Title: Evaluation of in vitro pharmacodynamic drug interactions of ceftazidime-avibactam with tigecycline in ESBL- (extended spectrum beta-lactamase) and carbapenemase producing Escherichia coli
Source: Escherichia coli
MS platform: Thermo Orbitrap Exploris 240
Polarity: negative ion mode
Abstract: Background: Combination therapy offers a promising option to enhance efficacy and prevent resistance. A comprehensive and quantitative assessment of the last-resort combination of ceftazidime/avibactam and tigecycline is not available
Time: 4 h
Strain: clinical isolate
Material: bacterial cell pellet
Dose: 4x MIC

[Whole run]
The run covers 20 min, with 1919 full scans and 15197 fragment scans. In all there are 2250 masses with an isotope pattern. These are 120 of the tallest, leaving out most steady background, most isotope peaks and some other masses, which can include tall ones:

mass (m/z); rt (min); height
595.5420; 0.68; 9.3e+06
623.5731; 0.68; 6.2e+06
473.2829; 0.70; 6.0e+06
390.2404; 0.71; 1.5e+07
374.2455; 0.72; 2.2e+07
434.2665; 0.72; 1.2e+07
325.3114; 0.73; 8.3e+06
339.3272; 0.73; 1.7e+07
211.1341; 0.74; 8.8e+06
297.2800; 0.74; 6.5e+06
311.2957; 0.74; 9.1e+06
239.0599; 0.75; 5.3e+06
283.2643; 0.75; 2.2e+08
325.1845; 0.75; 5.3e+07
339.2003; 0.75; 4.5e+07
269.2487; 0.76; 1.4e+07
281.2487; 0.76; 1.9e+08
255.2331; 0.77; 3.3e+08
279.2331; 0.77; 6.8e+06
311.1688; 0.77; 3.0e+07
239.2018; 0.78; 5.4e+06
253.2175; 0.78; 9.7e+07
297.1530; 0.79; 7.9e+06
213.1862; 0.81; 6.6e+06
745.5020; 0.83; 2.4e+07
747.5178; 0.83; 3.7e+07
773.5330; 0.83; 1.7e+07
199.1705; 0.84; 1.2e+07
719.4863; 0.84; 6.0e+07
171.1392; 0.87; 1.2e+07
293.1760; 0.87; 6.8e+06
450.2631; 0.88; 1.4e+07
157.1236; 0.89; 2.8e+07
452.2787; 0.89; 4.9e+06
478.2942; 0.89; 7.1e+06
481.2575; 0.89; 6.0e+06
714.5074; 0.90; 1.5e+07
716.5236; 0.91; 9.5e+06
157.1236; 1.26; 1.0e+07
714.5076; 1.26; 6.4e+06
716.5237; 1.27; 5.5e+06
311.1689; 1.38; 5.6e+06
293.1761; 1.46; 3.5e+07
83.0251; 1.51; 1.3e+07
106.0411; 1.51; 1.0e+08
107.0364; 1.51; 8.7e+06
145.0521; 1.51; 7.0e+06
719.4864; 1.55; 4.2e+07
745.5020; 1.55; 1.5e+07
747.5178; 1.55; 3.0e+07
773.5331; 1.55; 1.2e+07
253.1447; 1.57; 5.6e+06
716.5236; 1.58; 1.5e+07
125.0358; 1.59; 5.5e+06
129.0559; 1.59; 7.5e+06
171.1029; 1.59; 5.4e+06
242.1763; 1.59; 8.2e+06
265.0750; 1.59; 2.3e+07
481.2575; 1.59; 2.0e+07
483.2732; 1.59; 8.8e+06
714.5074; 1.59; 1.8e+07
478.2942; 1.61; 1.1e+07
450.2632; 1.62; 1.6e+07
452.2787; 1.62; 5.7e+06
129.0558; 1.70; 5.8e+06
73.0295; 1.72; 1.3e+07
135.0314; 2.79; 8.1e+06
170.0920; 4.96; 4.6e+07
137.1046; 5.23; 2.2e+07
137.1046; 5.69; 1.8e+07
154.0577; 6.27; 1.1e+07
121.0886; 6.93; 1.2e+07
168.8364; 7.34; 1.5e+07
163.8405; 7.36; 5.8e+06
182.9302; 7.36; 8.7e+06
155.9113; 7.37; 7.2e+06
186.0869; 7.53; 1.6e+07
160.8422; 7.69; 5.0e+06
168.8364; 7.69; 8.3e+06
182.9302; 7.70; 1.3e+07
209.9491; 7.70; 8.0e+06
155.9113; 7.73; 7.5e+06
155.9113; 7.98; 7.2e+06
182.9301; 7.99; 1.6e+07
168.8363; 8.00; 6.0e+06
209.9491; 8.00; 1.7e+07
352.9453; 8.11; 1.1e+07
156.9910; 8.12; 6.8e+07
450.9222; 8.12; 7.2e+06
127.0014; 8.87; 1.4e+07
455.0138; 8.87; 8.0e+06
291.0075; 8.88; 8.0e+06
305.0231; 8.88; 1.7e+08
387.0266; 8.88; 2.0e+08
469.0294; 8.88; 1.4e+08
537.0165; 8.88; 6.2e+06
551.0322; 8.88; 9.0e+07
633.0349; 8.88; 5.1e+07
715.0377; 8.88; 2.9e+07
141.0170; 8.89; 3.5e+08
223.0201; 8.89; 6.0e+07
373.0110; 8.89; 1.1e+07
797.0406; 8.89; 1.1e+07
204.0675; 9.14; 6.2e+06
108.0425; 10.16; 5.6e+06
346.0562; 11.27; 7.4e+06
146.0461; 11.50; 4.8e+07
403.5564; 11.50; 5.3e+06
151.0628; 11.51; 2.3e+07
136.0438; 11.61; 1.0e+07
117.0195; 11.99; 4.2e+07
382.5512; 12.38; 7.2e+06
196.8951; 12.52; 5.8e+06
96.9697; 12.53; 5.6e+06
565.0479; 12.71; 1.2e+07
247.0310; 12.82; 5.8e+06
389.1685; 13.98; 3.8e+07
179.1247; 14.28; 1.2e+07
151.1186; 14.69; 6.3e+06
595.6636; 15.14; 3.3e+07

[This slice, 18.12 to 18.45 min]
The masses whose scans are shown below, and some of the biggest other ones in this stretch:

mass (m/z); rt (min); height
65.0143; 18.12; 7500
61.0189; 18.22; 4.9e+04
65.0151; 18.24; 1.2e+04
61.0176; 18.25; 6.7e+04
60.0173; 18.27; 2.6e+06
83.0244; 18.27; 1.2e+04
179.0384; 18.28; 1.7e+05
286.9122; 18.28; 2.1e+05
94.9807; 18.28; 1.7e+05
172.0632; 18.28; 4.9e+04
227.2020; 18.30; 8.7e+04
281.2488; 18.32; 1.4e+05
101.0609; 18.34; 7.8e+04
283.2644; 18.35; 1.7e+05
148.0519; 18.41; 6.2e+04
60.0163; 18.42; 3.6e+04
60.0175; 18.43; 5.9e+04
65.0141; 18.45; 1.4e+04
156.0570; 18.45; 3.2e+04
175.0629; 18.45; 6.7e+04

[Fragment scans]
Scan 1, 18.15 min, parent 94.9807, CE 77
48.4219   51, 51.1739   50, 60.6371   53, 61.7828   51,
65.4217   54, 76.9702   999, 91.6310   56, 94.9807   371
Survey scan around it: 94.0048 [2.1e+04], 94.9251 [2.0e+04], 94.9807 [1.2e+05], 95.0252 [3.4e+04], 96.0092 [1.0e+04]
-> Ion formula CH3O3S-; adduct and structure open. This scan alone may not settle the call. Estimated probability 0.98.
Peak assignments: 76.9702 = CHO2S- loss of H2O; 94.9807 = precursor
Chance of each structure for CH4O3S [M-H]-: Methanesulfonic acid, CS(=O)(=O)O (0.26); C=S(=O)(O)O (0.05); hydroxymethanesulfinic acid, O=S(O)CO (0.03); none of these (0.66)

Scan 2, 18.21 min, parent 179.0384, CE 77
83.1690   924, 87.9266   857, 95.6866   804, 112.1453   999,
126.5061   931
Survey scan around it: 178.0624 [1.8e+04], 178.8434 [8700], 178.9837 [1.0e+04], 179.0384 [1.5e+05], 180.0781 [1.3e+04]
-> Best ion formula, uncertain: C6H11O4S-. This scan alone may not settle the call. Some main peaks are unassigned, so the spectrum may be mixed.

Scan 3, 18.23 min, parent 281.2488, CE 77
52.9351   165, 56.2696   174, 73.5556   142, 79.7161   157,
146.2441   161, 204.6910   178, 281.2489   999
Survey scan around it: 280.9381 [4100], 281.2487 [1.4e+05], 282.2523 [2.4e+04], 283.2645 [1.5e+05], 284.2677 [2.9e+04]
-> Best ion formula, uncertain: C18H33O2-. This scan alone may not settle the call.

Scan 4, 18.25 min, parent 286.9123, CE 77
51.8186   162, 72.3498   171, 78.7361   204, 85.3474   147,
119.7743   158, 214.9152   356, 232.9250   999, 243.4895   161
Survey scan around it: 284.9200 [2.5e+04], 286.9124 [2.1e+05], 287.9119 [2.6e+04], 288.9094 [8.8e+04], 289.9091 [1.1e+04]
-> Reads as inorganic or metal-containing ion. This scan alone may not settle the call. Estimated probability 0.78.

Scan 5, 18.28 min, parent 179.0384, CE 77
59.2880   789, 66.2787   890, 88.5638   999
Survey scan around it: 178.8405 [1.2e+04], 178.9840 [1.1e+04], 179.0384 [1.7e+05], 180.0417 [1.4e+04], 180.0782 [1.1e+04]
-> Best ion formula, uncertain: C6H11O4S-. This scan alone may not settle the call. Some main peaks are unassigned, so the spectrum may be mixed.

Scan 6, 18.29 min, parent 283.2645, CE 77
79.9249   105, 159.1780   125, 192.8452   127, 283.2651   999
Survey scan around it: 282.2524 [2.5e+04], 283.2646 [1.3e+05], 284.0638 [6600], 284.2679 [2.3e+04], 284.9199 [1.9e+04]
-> Ion formula C18H35O2-; adduct and structure open.

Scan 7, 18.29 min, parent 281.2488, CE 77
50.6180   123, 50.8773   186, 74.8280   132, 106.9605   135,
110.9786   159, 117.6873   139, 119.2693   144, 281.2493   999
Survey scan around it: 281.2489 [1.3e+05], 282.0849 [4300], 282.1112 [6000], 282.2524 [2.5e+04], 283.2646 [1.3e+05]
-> Best ion formula, uncertain: C18H33O2-. This scan alone may not settle the call. Some main peaks are unassigned, so the spectrum may be mixed.

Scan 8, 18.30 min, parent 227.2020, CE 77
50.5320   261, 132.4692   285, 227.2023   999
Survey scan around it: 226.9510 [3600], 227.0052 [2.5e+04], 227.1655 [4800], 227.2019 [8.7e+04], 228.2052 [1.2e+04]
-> Best ion formula, uncertain: C14H27O2-. This scan alone may not settle the call.

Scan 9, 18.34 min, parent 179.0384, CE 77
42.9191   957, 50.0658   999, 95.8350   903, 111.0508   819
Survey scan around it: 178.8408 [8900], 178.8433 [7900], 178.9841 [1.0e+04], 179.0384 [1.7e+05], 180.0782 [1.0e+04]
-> Best ion formula, uncertain: C6H11O4S-. This scan alone may not settle the call. Some main peaks are unassigned, so the spectrum may be mixed.

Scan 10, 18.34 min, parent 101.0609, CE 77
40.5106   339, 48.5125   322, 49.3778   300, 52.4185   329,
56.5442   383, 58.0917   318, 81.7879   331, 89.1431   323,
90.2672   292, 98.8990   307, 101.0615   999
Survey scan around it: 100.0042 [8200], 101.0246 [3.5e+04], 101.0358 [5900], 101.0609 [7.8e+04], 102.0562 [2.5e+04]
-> Best ion formula, uncertain: C5H9O2-. This scan alone may not settle the call. Some main peaks are unassigned, so the spectrum may be mixed.

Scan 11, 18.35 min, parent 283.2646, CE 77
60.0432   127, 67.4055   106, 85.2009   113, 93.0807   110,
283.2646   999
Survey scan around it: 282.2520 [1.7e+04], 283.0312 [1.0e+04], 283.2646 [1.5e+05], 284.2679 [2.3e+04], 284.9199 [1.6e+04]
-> Ion formula C18H35O2-; adduct and structure open. This scan alone may not settle the call.

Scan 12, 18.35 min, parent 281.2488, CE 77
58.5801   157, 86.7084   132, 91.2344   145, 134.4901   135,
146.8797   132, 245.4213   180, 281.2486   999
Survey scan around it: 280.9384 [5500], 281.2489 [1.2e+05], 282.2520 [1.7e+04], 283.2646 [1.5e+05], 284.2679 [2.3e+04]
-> Best ion formula, uncertain: C18H33O2-. This scan alone may not settle the call.

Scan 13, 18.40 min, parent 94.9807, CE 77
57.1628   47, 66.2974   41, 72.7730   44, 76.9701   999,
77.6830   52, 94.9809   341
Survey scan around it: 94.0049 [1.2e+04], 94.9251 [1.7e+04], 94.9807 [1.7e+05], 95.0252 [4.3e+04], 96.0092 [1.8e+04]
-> Ion CH3O3S-, likely [M-H]- of CH4O3S; structure open. This scan alone may not settle the call. Estimated probability 0.78.
Peak assignments: 76.9701 = CHO2S- loss of H2O; 94.9809 = precursor
Chance of each structure for CH4O3S [M-H]-: Methanesulfonic acid, CS(=O)(=O)O (0.29); C=S(=O)(O)O (0.05); hydroxymethanesulfinic acid, O=S(O)CO (0.03); none of these (0.63)

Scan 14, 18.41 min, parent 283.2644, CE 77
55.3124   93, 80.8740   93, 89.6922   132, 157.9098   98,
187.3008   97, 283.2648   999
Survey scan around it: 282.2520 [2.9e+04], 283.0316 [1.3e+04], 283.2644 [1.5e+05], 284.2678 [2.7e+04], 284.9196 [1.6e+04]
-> Ion formula C18H35O2-; adduct and structure open. This scan alone may not settle the call.

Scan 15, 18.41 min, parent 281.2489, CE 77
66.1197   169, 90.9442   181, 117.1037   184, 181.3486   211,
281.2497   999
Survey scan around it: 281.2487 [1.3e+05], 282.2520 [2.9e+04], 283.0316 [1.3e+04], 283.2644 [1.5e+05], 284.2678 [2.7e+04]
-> Ion formula C18H33O2-; adduct and structure open. This scan alone may not settle the call.

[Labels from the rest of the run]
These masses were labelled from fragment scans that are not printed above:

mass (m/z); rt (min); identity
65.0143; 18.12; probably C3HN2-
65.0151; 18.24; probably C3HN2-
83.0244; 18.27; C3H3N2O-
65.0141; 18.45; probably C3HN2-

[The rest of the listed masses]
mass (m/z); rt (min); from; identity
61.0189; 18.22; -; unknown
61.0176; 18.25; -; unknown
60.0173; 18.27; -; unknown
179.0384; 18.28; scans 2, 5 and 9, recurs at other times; tentatively C6H11O4S- (the spectrum may be mixed) (perhaps background, or a peak's tail)
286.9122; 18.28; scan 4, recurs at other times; probably an inorganic or metal-containing ion (perhaps background, or a peak's tail)
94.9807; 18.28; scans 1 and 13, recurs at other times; probably CH4O3S [M-H]- (perhaps background, or a peak's tail)
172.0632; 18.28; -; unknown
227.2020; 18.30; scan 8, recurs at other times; tentatively C14H27O2- (perhaps background, or a peak's tail)
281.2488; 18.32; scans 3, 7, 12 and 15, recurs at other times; tentatively C18H33O2- (perhaps background, or a peak's tail)
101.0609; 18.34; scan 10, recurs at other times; tentatively C5H9O2- (the spectrum may be mixed) (perhaps background, or a peak's tail)
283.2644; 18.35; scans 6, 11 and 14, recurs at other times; probably C18H35O2- (perhaps background, or a peak's tail)
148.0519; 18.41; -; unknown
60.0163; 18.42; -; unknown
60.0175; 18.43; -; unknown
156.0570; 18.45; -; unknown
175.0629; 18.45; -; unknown